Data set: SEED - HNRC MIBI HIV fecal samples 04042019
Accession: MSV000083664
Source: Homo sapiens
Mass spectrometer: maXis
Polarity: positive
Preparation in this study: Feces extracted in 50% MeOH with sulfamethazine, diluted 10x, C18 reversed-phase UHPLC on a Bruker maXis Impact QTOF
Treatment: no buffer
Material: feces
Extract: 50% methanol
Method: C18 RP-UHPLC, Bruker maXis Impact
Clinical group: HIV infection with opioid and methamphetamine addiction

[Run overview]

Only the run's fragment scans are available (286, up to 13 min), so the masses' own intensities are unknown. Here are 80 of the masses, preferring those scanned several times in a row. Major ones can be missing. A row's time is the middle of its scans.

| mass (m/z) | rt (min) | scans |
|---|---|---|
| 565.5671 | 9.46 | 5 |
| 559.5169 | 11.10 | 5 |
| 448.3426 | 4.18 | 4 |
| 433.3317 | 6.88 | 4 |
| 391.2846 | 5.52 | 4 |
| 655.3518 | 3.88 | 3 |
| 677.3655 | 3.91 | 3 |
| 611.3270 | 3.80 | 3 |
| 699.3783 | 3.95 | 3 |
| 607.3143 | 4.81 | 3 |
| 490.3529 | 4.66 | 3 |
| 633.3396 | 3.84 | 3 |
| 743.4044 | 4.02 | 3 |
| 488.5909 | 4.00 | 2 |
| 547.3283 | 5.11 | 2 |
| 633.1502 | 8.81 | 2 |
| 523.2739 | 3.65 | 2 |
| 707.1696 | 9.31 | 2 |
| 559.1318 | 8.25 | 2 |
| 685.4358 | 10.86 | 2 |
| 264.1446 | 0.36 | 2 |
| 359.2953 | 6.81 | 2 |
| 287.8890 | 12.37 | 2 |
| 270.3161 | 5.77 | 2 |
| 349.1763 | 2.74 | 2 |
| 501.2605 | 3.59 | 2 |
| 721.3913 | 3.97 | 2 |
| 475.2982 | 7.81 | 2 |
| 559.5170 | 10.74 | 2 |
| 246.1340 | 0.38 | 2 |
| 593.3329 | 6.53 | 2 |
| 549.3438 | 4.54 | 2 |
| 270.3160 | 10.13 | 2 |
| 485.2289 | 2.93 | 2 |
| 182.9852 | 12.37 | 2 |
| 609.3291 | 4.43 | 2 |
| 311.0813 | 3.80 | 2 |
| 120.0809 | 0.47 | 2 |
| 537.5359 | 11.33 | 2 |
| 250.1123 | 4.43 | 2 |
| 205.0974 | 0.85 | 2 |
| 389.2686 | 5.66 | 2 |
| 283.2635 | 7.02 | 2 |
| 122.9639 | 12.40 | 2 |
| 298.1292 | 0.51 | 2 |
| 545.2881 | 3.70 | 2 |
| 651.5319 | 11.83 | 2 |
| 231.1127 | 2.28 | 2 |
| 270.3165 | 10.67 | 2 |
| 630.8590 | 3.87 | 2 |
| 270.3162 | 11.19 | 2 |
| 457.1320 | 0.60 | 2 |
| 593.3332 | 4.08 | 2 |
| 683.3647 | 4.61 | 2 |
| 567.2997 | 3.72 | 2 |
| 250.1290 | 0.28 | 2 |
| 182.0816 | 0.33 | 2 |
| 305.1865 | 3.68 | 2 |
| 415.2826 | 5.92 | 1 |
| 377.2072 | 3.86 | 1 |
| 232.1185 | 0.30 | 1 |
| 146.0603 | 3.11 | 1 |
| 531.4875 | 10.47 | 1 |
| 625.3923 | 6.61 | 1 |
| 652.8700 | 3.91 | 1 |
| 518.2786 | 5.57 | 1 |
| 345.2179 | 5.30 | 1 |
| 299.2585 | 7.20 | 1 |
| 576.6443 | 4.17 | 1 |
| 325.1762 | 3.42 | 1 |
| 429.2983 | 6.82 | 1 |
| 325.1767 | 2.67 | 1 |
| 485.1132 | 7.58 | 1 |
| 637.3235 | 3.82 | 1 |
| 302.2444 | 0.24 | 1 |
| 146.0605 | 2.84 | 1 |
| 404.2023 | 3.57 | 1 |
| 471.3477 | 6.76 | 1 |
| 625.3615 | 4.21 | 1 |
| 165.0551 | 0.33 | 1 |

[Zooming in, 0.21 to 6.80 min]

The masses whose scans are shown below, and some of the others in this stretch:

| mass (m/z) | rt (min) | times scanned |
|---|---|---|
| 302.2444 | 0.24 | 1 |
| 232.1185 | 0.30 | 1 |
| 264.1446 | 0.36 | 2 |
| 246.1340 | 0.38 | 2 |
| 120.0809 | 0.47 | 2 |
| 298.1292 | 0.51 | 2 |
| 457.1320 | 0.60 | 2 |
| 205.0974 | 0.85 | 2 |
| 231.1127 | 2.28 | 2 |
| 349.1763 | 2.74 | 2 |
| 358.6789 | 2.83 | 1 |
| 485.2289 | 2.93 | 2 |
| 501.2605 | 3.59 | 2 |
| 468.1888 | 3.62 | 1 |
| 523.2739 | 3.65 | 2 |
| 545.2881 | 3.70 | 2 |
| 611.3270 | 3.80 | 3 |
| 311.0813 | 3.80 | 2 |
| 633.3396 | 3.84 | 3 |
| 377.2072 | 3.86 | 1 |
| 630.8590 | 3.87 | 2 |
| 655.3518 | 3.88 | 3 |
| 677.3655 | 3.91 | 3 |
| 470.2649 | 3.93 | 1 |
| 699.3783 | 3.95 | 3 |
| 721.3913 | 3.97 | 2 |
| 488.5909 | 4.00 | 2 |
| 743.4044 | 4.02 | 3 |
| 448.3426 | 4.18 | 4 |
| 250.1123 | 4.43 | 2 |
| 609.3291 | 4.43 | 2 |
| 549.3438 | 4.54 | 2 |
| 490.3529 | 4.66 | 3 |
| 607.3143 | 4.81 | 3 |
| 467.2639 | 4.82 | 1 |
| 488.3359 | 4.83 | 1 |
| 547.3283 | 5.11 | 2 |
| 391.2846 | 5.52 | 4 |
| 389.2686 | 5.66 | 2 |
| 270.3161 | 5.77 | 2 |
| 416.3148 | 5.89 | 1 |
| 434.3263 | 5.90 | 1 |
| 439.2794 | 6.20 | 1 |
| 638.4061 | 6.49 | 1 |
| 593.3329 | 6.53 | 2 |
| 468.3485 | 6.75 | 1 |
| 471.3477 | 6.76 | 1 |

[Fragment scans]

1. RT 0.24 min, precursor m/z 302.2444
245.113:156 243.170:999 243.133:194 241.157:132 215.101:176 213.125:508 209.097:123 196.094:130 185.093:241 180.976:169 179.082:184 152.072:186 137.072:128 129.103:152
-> Mass differences fit C3H9N to 243.170. Low-mass fragments fit 129.103 C6H13N2O+.

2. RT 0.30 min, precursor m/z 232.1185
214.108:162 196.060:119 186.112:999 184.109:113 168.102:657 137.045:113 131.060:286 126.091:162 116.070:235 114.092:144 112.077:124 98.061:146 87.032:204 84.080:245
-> Composition C10H18NO5+; not identified further. Likely class: Carboxylic acids and derivatives.
Candidates for C10H19NO6 [M+H-H2O]+, with the chance of each: CC(C)C(NCC(=O)C(O)C(O)CO)C(=O)O (14%) | CC(C)C(NCC1(O)OCC(O)C1O)C(=O)O (in silico) (4%) | other (82%)
Peaks: 84.080 = C5H10N+ loss of C5H8O5 | 98.061 = C5H8NO+ loss of C5H10O4 | 116.070 = C5H10NO2+ loss of C5H8O3 | 126.091 = C7H12NO+ loss of C3H6O4 | 137.045 = C4H9O5+ loss of C6H9N | 168.102 = C9H14NO2+ loss of CH2O2 + H2O | 186.112 = C9H16NO3+ loss of CH2O2 | 214.108 = C10H16NO4+ loss of H2O

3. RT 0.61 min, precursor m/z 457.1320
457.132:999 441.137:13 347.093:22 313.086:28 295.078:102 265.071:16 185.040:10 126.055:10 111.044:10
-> Likely formula C18H26O12 ([M+Na]+, ion C18H26NaO12+).
Peaks: 111.044 = C6H7O2+ | 265.071 = C13H13O6+ | 295.078 = C12H16NaO7+ loss of C6H10O5 | 347.093 = C12H20NaO10+ loss of C6H6O2 | 457.132 = C18H26NaO12+ precursor

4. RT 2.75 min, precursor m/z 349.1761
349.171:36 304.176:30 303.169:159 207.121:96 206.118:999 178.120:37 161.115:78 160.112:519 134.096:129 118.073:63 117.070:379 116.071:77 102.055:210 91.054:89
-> Neutral formula C18H24N2O5 ([M+H]+); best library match Enalaprilat, SMILES CC(NC(CCc1ccccc1)C(=O)O)C(=O)N1CCCC1C(=O)O. Could also be CC(NC(CCc1ccccc1)C(=O)O)C(=O)C1CCCN1C(=O)O. Class: Organic acids and derivatives / Carboxylic acids and derivatives.
Peaks: 91.054 = C7H7+ | 102.055 = C4H8NO2+ | 116.071 = C5H10NO2+ | 117.070 = C9H9+ | 134.096 = C9H12N+ | 160.112 = C11H14N+ loss of C7H11NO5 | 206.118 = C12H16NO2+ loss of C6H9NO3 | 303.169 = C17H23N2O3+ loss of CH2O2

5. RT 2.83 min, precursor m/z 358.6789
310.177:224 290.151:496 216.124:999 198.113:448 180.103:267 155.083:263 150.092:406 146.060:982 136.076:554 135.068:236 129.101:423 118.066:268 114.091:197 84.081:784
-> Low-mass fragments fit 150.092 C9H12NO+, 136.076 C8H10NO+, 118.066 C8H8N+, 84.081 C5H10N+.

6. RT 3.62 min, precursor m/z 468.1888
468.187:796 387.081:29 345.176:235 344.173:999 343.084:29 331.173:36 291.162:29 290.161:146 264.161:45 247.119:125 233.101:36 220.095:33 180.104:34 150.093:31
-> Tentatively COc1cc2nc(N3CCN(C(=O)C4COc5ccc(O)cc5O4)CC3)nc(N)c2cc1OC or a related isomer (C23H25N5O6, [M+H]+). Likely class: Diazinanes.
Candidates for C23H25N5O6 [M+H]+, with the chance of each: COc1cc2nc(N3CCN(C(=O)C4COc5ccc(O)cc5O4)CC3)nc(N)c2cc1OC (21%) | COc1cc2nc(N3CCN(C(=O)C4COc5cc(O)ccc5O4)CC3)nc(N)c2cc1OC (20%) | other (59%)
Peaks: 247.119 = C12H15N4O2+ | 264.161 = C15H22NO3+ | 468.187 = C23H26N5O6+ precursor

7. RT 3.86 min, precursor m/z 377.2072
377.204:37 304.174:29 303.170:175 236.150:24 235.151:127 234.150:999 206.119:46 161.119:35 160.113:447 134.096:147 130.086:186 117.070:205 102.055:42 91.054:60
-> [M+H]+ of Enalapril (C20H28N2O5); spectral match. C(CCc1ccccc1)(NC(C)C(=O)N1CCCC1C(=O)O)C(=O)OCC. Belongs to Organic acids and derivatives / Carboxylic acids and derivatives.
Peaks: 91.054 = C7H7+ benzyl/tropylium | 102.055 = C4H8NO2+ | 117.070 = C9H9+ | 130.086 = C6H12NO2+ | 134.096 = C9H12N+ | 160.113 = C11H14N+ | 206.119 = C12H16NO2+ (piece *NC(CCc1ccccc1)C(=O)OCC) | 234.150 = C14H20NO2+ (piece *C(C)NC(CCc1ccccc1)C(=O)OCC) | 236.150 = C10H22NO5+ loss of C10H7N | 303.170 = C17H23N2O3+ (piece *C(CCc1ccccc1)NC(C)C(=O)N1CCCC1C(=O)O) | 377.204 = C20H29N2O5+ precursor

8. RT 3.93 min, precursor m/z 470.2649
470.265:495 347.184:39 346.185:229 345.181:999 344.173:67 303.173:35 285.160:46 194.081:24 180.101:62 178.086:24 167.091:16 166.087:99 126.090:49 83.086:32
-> Composition C26H36N3O5+; not identified further. Possibly formed in the source.
Peaks: 166.087 = C9H12NO2+ | 180.101 = C10H14NO2+ | 285.160 = C17H21N2O2+ loss of C9H15NO3 | 345.181 = C19H25N2O4+ loss of C7H11NO | 470.265 = C26H36N3O5+ precursor

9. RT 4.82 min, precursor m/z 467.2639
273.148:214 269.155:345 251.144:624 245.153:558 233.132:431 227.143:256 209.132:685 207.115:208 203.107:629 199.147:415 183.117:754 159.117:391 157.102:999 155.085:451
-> Likely formula C25H38O8 ([M+H]+, ion C25H39O8+).
Peaks: 155.085 = C12H11+ | 157.102 = C12H13+ | 159.117 = C12H15+ | 183.117 = C14H15+ | 199.147 = C15H19+ | 203.107 = C13H15O2+ | 209.132 = C16H17+ | 227.143 = C16H19O+ | 233.132 = C18H17+ | 245.153 = C16H21O2+ | 251.144 = C18H19O+ | 273.148 = C17H21O3+ loss of C8H18O5

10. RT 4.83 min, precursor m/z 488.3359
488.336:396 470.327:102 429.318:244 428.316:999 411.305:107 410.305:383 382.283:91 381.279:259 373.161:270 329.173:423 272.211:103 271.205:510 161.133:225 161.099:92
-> Likely formula C29H45NO5 ([M+H]+, ion C29H46NO5+). Likely class: Steroids and steroid derivatives.
Peaks: 161.133 = C12H17+ | 271.205 = C19H27O+ | 381.279 = C26H37O2+ loss of C3H9NO3 | 410.305 = C27H40NO2+ loss of C2H6O3 | 428.316 = C27H42NO3+ loss of C2H4O2 | 470.327 = C29H44NO4+ loss of H2O | 488.336 = C29H46NO5+ precursor

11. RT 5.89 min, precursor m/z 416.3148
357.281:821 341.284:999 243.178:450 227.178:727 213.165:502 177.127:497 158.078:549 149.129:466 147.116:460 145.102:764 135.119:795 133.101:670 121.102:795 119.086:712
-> Tentative composition C26H42NO3+.
Peaks: 119.086 = C9H11+ | 121.102 = C9H13+ | 133.101 = C10H13+ | 145.102 = C11H13+ | 147.116 = C11H15+ | 177.127 = C12H17O+ | 213.165 = C16H21+ | 341.284 = C24H37O+ loss of C2H5NO2

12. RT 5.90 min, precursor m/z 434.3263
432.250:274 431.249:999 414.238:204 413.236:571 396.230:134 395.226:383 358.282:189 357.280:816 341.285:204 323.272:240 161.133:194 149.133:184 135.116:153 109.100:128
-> Composition C26H44NO4+; not identified further. A better scan would help confirm this. Much of the strong signal is not assigned to this ion.

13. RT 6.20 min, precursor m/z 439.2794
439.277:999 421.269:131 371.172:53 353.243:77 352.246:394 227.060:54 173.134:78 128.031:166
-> Likely formula C21H40N2O6 ([M+Na]+, ion C21H40N2NaO6+). Likely class: Carboxylic acids and derivatives.
Candidates for C21H40N2O6 [M+Na]+, with the chance of each: CCCCCCCCCCCCCC(O)CC(=O)NCC(=O)NC(CO)C(=O)O (in silico) (7%) | CC(C)CCCCCCCCCCC(O)CC(=O)NCC(=O)NC(CO)C(=O)O (in silico) (5%) | other (88%)
Peaks: 128.031 = C3H7NNaO3+ | 352.246 = C18H35NNaO4+ loss of C3H5NO2 | 353.243 = C19H33N2O4+ | 421.269 = C21H38N2NaO5+ loss of H2O | 439.277 = C21H40N2NaO6+ precursor

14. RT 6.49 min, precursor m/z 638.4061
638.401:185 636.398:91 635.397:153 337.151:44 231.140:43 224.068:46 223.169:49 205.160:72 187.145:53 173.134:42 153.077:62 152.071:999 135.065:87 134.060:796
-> Likely formula C38H55NO7 ([M+H]+, ion C38H56NO7+). Likely class: Prenol lipids.
Candidates for C38H55NO7 [M+H]+, with the chance of each: CNc1ccccc1C(=O)OC1CC2(C)C(O)CC3(C)C(C(=O)CC4C5(C)CCC(O)C(C)(CO)C5CCC43C)C2CC1(C)C=O (44%) | CNc1ccccc1C(=O)OC1CC2(C)C(O)CC3(C)C4(C)CCC5C(C)(CO)C(O)CCC5(C)C4CC4OC43C2CC1(C)C=O (18%) | other (38%)
Peaks: 134.060 = C8H8NO+ | 152.071 = C8H10NO2+ | 223.169 = C14H23O2+

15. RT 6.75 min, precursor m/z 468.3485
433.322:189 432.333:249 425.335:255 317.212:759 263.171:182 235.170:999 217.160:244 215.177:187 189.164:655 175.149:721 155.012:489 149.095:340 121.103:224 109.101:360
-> Composition C30H46NO3+; not identified further.

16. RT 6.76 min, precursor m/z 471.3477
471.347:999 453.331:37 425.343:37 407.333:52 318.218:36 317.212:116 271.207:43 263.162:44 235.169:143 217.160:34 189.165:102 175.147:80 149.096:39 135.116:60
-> Neutral formula C30H46O4 ([M+H]+); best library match enoxolone, SMILES CC1(C(=O)O)CCC2(C)CCC3(C)C(=CC(=O)C4C5(C)CCC(O)C(C)(C)C5CCC43C)C2C1. Ambiguous: CC1(C(=O)O)CCC2(C)CCC3(C)C(=C2C1)CC(=O)C1C2(C)CCC(O)C(C)(C)C2CCC13C fits too. (Prenol lipids).
Peaks: 149.096 = C10H13O+ | 189.165 = C14H21+ | 217.160 = C15H21O+ | 235.169 = C15H23O2+ | 317.212 = C20H29O3+ loss of C10H18O | 425.343 = C29H45O2+ loss of CH2O2 | 471.347 = C30H47O4+ precursor

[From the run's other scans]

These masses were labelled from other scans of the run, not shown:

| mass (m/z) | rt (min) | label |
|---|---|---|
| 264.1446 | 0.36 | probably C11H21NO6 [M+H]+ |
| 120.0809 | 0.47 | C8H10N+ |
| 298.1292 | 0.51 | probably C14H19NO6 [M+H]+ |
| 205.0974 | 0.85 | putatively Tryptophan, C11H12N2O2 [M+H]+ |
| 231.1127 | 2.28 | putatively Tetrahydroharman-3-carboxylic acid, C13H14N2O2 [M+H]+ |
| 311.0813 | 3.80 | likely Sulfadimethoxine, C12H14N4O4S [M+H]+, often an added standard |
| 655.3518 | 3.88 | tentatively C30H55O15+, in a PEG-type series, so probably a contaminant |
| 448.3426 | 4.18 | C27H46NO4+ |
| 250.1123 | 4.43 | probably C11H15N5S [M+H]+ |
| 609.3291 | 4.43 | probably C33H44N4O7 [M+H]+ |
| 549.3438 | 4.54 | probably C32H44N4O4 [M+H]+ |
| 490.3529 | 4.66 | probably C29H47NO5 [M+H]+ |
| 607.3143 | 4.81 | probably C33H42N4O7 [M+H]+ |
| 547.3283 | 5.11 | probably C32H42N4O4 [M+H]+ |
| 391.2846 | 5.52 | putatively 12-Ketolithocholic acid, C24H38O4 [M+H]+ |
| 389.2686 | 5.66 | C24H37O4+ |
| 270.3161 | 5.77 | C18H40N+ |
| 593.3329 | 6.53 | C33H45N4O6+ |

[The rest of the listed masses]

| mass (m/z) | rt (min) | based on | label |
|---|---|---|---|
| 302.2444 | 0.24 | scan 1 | no label |
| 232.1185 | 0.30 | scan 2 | C10H18NO5+ |
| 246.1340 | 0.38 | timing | probably [M+H-H2O]+ of the molecule that gives 264.1446 (C11H21NO6) |
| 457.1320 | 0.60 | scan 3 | probably C18H26O12 [M+Na]+ |
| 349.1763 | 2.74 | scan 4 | putatively Enalaprilat or an isomer, C18H24N2O5 [M+H]+ |
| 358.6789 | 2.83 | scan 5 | no label |
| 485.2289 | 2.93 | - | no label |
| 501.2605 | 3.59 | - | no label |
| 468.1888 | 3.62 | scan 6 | tentatively COc1cc2nc(N3CCN(C(=O)C4COc5ccc(O)cc5O4)CC3)nc(N)c2cc1OC or an isomer, C23H25N5O6 [M+H]+ |
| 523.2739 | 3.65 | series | probably an ethoxylated polymer, in a series with steps of C2H4O |
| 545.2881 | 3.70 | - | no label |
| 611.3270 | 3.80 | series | probably an ethoxylated polymer, in a series with steps of C2H4O |
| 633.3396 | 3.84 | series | probably an ethoxylated polymer, in a series with steps of C2H4O |
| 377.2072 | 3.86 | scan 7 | putatively Enalapril, C20H28N2O5 [M+H]+ |
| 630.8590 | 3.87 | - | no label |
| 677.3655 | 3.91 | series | probably an ethoxylated polymer, in a series with steps of C2H4O |
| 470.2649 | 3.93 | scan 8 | probably C26H36N3O5+ |
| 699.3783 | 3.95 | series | probably an ethoxylated polymer, in a series with steps of C2H4O |
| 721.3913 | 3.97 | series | probably an ethoxylated polymer, in a series with steps of C2H4O |
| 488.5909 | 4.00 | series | probably an ethoxylated polymer, in a series with steps of C2H4O |
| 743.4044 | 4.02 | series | probably an ethoxylated polymer, in a series with steps of C2H4O |
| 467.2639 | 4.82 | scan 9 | probably C25H38O8 [M+H]+ |
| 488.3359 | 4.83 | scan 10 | probably C29H45NO5 [M+H]+ |
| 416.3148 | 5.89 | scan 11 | tentatively C26H42NO3+ |
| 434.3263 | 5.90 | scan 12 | probably C26H44NO4+ (the spectrum may be mixed) |
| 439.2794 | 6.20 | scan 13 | probably C21H40N2O6 [M+Na]+ |
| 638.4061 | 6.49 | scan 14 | probably C38H55NO7 [M+H]+ |
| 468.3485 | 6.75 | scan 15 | probably C30H46NO3+ |
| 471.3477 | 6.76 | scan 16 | putatively enoxolone or an isomer, C30H46O4 [M+H]+ |

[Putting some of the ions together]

- At 0.36 min, 2 masses probably come from one molecule, C11H21NO6: 264.1446 [M+H]+ and 246.1340 [M+H-H2O]+.